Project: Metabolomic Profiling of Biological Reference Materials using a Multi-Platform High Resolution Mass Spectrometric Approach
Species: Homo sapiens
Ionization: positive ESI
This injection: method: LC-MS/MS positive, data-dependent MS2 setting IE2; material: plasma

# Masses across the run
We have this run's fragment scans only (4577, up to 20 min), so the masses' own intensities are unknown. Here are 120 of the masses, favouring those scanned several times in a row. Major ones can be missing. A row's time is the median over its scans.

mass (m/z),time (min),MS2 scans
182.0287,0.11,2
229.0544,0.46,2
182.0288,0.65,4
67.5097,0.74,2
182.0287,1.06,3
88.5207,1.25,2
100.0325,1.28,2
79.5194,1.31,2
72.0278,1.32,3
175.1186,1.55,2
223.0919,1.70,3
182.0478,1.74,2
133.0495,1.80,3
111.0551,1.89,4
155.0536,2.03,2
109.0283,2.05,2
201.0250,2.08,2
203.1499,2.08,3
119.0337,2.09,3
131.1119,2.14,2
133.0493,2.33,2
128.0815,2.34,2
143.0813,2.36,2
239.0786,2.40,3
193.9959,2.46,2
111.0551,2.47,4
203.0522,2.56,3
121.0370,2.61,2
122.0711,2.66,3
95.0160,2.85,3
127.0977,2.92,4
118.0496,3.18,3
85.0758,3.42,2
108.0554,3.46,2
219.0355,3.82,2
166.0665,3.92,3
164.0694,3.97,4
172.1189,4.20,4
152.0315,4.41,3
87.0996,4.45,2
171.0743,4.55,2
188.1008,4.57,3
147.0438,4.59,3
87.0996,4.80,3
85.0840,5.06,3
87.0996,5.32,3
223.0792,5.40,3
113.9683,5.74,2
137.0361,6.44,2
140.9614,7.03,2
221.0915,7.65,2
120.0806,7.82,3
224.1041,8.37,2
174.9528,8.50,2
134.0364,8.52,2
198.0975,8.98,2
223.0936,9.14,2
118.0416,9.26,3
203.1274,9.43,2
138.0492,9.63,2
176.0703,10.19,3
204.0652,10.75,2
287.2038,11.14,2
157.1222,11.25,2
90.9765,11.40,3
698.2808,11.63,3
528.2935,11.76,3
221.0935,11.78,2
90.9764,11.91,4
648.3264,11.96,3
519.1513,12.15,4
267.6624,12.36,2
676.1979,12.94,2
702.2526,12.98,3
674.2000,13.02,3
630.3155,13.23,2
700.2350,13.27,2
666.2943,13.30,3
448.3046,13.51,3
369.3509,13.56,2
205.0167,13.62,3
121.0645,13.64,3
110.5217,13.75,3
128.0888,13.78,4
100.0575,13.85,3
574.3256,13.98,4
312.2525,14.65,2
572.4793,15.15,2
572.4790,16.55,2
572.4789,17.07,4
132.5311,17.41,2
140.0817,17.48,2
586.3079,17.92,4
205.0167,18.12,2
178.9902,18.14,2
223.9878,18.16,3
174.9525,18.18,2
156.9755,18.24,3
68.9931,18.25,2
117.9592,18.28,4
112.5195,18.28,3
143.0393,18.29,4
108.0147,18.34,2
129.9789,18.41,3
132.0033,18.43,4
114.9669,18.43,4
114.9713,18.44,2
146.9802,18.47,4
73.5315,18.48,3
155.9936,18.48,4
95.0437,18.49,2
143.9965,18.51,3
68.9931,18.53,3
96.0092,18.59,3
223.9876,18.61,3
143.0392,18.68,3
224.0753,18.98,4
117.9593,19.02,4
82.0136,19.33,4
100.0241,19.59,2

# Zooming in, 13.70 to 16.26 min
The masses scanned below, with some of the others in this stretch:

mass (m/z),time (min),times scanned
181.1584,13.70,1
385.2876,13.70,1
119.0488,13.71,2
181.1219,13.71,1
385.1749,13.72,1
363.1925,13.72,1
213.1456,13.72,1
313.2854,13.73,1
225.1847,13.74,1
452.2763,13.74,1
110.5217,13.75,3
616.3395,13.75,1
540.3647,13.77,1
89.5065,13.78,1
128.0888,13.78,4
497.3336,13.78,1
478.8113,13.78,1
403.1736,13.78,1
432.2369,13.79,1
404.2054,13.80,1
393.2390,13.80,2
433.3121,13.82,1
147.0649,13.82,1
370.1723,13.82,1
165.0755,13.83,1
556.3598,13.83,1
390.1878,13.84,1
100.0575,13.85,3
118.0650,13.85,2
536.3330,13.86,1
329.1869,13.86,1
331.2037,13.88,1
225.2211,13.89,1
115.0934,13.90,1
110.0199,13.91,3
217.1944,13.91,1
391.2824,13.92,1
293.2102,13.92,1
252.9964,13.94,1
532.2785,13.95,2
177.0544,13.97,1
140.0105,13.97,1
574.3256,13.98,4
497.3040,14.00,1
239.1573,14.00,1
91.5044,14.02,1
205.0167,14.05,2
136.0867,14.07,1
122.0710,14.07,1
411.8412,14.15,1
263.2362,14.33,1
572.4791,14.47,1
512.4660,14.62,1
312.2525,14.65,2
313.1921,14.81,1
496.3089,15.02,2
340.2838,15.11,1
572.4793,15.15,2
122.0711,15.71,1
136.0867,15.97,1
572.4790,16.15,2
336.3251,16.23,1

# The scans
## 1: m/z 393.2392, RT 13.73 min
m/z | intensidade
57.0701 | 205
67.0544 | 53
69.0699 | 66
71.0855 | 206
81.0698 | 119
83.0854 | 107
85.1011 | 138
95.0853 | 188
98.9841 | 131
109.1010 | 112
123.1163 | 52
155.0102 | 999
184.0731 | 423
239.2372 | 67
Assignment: Formula candidates: C19H38O6P+ 0.71. The first would be C19H37O6P as [M+H]+. Assuming C19H38O6P+: assigned ions: 239.2372 C16H31O+, 155.0102 C3H8O5P+, 123.1163 C9H15+, 109.1010 C8H13+, 98.9841 H4O4P+, 95.0853 C7H11+, 85.1011 C6H13+, 83.0854 C6H11+, 81.0698 C6H9+, 71.0855 C5H11+, 69.0699 C5H9+, 67.0544 C5H7+, 57.0701 C4H9+.

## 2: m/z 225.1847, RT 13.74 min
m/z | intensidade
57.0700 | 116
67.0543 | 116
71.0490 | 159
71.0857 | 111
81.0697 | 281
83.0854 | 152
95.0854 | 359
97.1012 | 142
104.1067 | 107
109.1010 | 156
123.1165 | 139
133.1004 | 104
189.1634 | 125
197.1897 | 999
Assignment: Composition C14H25O2+; not identified further. Likely class: Fatty Acyls.
Peak assignments:
- 197.1897 C13H25O+ loss of CO
- 189.1634 C14H21+ loss of 2 H2O
- 123.1165 C9H15+
- 109.1010 C8H13+
- 97.1012 C7H13+
- 95.0854 C7H11+
- 83.0854 C6H11+
- 81.0697 C6H9+
- 71.0857 C5H11+
- 71.0490 C4H7O+
- 67.0543 C5H7+
- 57.0700 C4H9+

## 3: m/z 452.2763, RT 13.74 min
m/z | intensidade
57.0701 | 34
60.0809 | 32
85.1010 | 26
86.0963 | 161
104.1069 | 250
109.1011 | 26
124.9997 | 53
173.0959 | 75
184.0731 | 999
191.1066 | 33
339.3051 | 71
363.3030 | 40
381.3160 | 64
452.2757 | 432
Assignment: LPC 13:1, C21H42NO7P, [M+H]+; lysophosphatidylcholine by its class-specific fragments. The chain is known only by its carbons and double bonds.
Peak assignments:
- 452.2757 C21H43NO7P+ precursor
- 184.0731 C5H15NO4P+
- 173.0959 C12H13O+
- 124.9997 C2H6O4P+
- 104.1069 C5H14NO+
- 86.0963 C5H12N+

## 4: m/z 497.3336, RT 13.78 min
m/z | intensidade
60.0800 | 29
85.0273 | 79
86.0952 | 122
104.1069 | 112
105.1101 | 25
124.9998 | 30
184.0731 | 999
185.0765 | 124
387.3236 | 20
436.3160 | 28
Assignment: Best ion formula, uncertain: C23H50N2O7P+. Another ion of the same compound would help confirm this.
Peak assignments:
- 184.0731 C5H15NO4P+
- 104.1069 C5H14NO+

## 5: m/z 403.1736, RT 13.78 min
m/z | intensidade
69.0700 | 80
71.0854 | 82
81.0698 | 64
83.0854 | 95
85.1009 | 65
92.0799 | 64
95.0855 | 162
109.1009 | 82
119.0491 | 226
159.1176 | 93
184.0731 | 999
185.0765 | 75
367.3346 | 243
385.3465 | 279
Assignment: Low-mass fragments fit 109.1009 C8H13+, 95.0855 C7H11+, 85.1009 C6H13+, 83.0854 C6H11+, 81.0698 C6H9+, 71.0854 C5H11+, 69.0700 C5H9+.

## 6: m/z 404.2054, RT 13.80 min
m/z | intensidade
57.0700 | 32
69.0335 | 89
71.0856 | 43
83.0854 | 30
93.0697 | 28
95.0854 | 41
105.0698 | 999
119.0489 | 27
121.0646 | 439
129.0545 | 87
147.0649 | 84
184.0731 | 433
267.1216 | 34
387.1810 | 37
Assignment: Formula candidates: C22H30NO6+ 0.77. The first would be C22H26O6 as [M+NH4]+. Assuming C22H30NO6+: assigned ions: 147.0649 C6H11O4+, 129.0545 C6H9O3+, 121.0646 C8H9O+, 105.0698 C8H9+, 95.0854 C7H11+, 71.0856 C5H11+, 69.0335 C4H5O+.

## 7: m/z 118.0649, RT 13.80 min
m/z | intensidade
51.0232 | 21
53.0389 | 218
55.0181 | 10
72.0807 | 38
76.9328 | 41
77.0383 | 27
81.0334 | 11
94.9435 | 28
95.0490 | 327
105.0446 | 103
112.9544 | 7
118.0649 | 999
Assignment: Composition C8H8N+; not identified further.

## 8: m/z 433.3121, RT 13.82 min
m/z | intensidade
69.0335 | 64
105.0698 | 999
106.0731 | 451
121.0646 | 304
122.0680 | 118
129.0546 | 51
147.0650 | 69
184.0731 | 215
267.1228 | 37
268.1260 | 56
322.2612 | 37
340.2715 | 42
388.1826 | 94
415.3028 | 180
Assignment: Precursor loses H2O to 415.3028. Low-mass fragments fit 147.0650 C6H11O4+, 129.0546 C6H9O3+, 121.0646 C8H9O+, 105.0698 C8H9+, 69.0335 C4H5O+.

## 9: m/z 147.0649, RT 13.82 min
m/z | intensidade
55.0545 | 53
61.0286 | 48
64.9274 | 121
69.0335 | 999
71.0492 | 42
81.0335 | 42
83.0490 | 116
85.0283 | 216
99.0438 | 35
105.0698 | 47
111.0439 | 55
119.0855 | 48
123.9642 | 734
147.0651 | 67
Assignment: Composition C6H11O4+; not identified further.
Chance of each structure:
- Isosorbide, OC1COC2C(O)COC12 as [M+H]+, p=0.21
- 1,5-anhydro-glucitol, OCC1OCC(O)C(O)C1O as [M+H-H2O]+, p=0.08
- Arabino-2-deoxyhexose, OCC1OC(O)CC(O)C1O as [M+H-H2O]+, p=0.07
- 2-[(1R)-1,2-dihydroxyethyl]oxolane-3,4-diol, OCC(O)C1OCC(O)C1O as [M+H-H2O]+, p=0.05
- 5-[(1R)-1,2-dihydroxyethyl]oxolane-2,4-diol, OCC(O)C1OC(O)CC1O as [M+H-H2O]+, p=0.03
- none of these, p=0.56
Peak assignments:
- 147.0651 C6H11O4+ precursor
- 111.0439 C6H7O2+ loss of 2 H2O
- 85.0283 C4H5O2+ loss of C2H6O2
- 83.0490 C5H7O+ loss of CH2O2 + H2O
- 81.0335 C5H5O+
- 71.0492 C4H7O+ loss of C2H4O3
- 69.0335 C4H5O+ loss of C2H6O3
- 61.0286 C2H5O2+ loss of C4H6O2
- 55.0545 C4H7+ loss of C2H4O4

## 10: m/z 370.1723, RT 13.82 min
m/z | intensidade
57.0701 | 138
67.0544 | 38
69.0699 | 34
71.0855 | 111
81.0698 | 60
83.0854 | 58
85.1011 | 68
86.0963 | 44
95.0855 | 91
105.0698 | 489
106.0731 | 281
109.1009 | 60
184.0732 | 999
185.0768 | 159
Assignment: Low-mass fragments fit 109.1009 C8H13+, 105.0698 C8H9+, 95.0855 C7H11+, 85.1011 C6H13+, 83.0854 C6H11+, 81.0698 C6H9+, 71.0855 C5H11+, 57.0701 C4H9+.

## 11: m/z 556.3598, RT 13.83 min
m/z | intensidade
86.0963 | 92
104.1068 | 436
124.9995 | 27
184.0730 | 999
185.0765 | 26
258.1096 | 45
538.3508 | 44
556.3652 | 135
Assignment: A weak lead: LPC 18:0;O2, C26H54NO9P, [M+H]+.
Peak assignments:
- 556.3652 C26H55NO9P+ precursor
- 538.3508 C26H53NO8P+ loss of H2O
- 258.1096 C8H21NO6P+
- 184.0730 C5H15NO4P+
- 104.1068 C5H14NO+
- 86.0963 C5H12N+

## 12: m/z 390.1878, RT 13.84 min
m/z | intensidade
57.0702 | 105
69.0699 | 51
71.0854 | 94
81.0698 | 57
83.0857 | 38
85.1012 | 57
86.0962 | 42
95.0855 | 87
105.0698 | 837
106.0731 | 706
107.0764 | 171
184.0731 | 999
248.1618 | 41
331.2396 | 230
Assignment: Low-mass fragments fit 105.0698 C8H9+, 95.0855 C7H11+, 85.1012 C6H13+, 81.0698 C6H9+, 71.0854 C5H11+, 69.0699 C5H9+, 57.0702 C4H9+.

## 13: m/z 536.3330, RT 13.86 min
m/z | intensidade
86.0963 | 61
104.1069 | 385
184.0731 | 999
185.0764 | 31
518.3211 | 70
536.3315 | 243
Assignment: A weak lead: LPC 18:2;O, C26H50NO8P, [M+H]+.
Peak assignments:
- 536.3315 C26H51NO8P+ precursor
- 184.0731 C5H15NO4P+
- 104.1069 C5H14NO+
- 86.0963 C5H12N+

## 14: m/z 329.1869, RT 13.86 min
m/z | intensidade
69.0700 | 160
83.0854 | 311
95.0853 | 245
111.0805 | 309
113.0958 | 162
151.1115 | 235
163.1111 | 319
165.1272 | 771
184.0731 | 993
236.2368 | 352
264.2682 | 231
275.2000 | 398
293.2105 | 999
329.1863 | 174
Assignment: Precursor loses HCl to 293.2105. Low-mass fragments fit 165.1272 C11H17O+, 151.1115 C10H15O+, 113.0958 C7H13O+, 111.0805 C7H11O+, 95.0853 C7H11+, 83.0854 C6H11+, 69.0700 C5H9+.

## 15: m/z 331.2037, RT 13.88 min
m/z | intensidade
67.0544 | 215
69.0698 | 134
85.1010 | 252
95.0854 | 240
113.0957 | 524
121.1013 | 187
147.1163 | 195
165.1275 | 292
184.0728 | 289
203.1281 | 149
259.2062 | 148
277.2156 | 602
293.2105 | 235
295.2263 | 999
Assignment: Best ion formula, uncertain: C24H27O+. Possibly formed in the source.

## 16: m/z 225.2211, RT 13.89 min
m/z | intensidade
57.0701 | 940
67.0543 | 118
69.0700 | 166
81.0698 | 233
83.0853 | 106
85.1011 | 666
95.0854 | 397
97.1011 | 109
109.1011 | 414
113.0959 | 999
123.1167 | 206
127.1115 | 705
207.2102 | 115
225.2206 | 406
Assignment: Composition C15H29O+; not identified further.
Peak assignments:
- 225.2206 C15H29O+ precursor
- 207.2102 C15H27+ loss of H2O
- 127.1115 C8H15O+ loss of C7H14
- 123.1167 C9H15+
- 113.0959 C7H13O+
- 109.1011 C8H13+
- 97.1011 C7H13+
- 95.0854 C7H11+
- 85.1011 C6H13+
- 83.0853 C6H11+
- 81.0698 C6H9+
- 69.0700 C5H9+
- 67.0543 C5H7+
- 57.0701 C4H9+

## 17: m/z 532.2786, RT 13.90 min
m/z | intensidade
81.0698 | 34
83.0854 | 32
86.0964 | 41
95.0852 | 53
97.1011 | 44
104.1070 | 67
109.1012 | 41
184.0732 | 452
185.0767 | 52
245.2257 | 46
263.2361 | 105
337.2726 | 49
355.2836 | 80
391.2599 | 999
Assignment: Precursor loses C2H8NO4P to 391.2599. Low-mass fragments fit 104.1070 C5H14NO+, 95.0852 C7H11+.

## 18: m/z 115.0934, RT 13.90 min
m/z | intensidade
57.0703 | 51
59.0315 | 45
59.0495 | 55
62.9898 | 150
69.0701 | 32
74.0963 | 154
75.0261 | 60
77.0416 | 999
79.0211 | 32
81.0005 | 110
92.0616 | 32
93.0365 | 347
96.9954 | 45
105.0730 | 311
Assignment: Unknown.

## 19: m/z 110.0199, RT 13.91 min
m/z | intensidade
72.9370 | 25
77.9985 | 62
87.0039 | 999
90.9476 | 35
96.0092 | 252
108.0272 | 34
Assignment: Reads as inorganic or metal-containing ion.

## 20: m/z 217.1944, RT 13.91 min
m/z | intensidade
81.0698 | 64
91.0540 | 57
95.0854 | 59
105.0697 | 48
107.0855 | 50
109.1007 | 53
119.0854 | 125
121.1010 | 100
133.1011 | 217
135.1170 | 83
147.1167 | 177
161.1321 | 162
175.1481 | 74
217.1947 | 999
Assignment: Composition C16H25+; not identified further.
Peak assignments:
- 217.1947 C16H25+ precursor
- 175.1481 C13H19+ loss of C3H6
- 161.1321 C12H17+ loss of C4H8
- 147.1167 C11H15+ loss of C5H10
- 135.1170 C10H15+ loss of C6H10
- 133.1011 C10H13+ loss of C6H12
- 121.1010 C9H13+ loss of C7H12
- 119.0854 C9H11+ loss of C7H14
- 109.1007 C8H13+
- 107.0855 C8H11+
- 105.0697 C8H9+
- 95.0854 C7H11+
- 91.0540 C7H7+
- 81.0698 C6H9+

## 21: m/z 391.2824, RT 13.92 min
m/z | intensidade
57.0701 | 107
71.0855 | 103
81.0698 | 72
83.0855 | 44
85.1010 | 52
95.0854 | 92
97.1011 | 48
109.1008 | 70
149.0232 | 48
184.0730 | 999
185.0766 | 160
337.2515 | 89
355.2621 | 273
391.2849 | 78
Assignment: Formula candidates: C24H39O4+ 0.88. Assuming C24H39O4+: assigned product ions: 355.2621 C24H35O2+, 337.2515 C24H33O+, 149.0232 C8H5O3+, 109.1008 C8H13+, 97.1011 C7H13+, 95.0854 C7H11+, 85.1010 C6H13+, 83.0855 C6H11+, 81.0698 C6H9+, 71.0855 C5H11+, 57.0701 C4H9+. Precursor loses 2 H2O to 355.2621.

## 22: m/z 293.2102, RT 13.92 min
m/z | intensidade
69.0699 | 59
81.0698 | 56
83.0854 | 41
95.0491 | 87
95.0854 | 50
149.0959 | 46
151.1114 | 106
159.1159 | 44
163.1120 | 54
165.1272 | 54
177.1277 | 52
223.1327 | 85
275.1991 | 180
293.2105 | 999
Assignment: Composition C18H29O3+; not identified further.
Peak assignments:
- 293.2105 C18H29O3+ precursor
- 223.1327 C13H19O3+ loss of C5H10
- 177.1277 C12H17O+
- 165.1272 C11H17O+
- 163.1120 C11H15O+
- 159.1159 C12H15+
- 151.1114 C10H15O+
- 149.0959 C10H13O+
- 95.0854 C7H11+
- 95.0491 C6H7O+
- 83.0854 C6H11+
- 81.0698 C6H9+
- 69.0699 C5H9+

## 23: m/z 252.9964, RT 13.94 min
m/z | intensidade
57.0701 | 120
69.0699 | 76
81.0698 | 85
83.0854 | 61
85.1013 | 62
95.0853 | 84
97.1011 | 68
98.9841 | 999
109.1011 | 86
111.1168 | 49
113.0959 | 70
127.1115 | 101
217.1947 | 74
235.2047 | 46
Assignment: No annotation.

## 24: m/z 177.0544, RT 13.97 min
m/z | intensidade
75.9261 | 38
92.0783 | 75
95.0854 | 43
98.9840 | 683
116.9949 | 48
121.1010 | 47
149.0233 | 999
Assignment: Best ion formula, uncertain: C10H9O3+.
Chance of each structure:
- Monoethyl phthalate, CCOC(=O)c1ccccc1C(=O)O as [M+H-H2O]+, p=0.20
- 1a-methyl-7aH-oxireno[2,3-b]chromen-7-one, CC12Oc3ccccc3C(=O)C1O2 as [M+H]+, p=0.08
- none of these, p=0.72
Peak assignments:
- 149.0233 C8H5O3+ loss of C2H4

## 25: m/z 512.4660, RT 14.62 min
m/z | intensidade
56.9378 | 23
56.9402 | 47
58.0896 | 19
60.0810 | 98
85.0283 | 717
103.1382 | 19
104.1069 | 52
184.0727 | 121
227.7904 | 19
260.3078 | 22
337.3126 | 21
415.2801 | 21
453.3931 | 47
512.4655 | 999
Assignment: [M+H]+ of CAR 24:0, C31H61NO4 (rule-based lipid annotation).
Peak assignments:
- 512.4655 C31H62NO4+ precursor
- 453.3931 C28H53O4+ loss of C3H9N
- 104.1069 C5H14NO+
- 85.0283 C4H5O2+
- 60.0810 C3H10N+

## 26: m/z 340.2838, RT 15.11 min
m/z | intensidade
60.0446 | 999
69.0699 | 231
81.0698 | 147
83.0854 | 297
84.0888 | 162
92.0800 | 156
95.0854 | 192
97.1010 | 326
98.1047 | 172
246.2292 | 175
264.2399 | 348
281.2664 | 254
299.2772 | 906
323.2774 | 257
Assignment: Likely formula C20H37NO3 ([M+H]+, ion C20H38NO3+). Some main peaks are unassigned, so the spectrum may be mixed.

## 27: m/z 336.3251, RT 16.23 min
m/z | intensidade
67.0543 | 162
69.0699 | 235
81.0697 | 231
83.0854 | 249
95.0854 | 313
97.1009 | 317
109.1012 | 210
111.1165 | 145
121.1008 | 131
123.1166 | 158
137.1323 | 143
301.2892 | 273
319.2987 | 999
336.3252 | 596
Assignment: Composition C22H42NO+; not identified further.
Peak assignments:
- 336.3252 C22H42NO+ precursor
- 319.2987 C22H39O+ loss of NH3
- 301.2892 C22H37+ loss of H2O + NH3
- 137.1323 C10H17+
- 123.1166 C9H15+
- 121.1008 C9H13+
- 111.1165 C8H15+
- 109.1012 C8H13+
- 97.1009 C7H13+
- 95.0854 C7H11+
- 83.0854 C6H11+
- 81.0697 C6H9+
- 69.0699 C5H9+
- 67.0543 C5H7+

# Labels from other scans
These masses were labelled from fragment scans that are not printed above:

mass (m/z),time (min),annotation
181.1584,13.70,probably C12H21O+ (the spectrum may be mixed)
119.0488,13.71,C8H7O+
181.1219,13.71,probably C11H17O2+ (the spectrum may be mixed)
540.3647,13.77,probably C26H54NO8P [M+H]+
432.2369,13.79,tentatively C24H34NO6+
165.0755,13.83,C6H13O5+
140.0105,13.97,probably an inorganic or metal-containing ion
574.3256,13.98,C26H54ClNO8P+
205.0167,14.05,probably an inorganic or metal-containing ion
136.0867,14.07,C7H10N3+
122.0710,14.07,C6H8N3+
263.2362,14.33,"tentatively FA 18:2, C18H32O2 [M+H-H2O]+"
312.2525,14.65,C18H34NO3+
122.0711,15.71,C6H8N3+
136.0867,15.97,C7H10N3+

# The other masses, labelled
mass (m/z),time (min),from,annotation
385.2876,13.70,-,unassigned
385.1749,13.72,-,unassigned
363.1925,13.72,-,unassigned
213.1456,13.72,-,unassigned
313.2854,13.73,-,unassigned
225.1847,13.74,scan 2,C14H25O2+
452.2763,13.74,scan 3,"LPC 13:1, C21H42NO7P [M+H]+"
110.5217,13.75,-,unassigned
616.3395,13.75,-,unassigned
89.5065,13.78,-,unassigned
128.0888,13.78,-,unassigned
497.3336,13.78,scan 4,tentatively C23H50N2O7P+
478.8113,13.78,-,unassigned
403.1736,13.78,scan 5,unassigned
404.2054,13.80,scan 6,unassigned
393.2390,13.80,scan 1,unassigned
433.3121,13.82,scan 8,unassigned
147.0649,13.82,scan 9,C6H11O4+
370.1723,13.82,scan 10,unassigned
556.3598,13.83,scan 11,"tentatively LPC 18:0;O2, C26H54NO9P [M+H]+"
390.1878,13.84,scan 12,unassigned
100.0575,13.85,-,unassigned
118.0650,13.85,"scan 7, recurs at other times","probably C8H8N+ (perhaps background, or a peak's tail)"
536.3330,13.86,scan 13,"tentatively LPC 18:2;O, C26H50NO8P [M+H]+"
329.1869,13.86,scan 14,unassigned
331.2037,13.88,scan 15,tentatively C24H27O+
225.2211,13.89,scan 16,C15H29O+
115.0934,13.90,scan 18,unassigned
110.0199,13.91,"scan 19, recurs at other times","probably an inorganic or metal-containing ion (perhaps background, or a peak's tail)"
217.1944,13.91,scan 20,C16H25+
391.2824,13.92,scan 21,unassigned
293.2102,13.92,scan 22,C18H29O3+
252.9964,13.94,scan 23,unassigned
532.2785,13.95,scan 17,unassigned
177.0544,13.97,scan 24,tentatively C10H9O3+
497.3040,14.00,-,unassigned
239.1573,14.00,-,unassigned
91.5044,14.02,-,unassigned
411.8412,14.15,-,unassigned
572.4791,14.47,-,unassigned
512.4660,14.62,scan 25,"CAR 24:0, C31H61NO4 [M+H]+"
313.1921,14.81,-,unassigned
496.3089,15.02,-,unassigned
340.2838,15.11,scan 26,probably C20H37NO3 [M+H]+ (the spectrum may be mixed)
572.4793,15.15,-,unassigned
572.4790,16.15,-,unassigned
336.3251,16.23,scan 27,C22H42NO+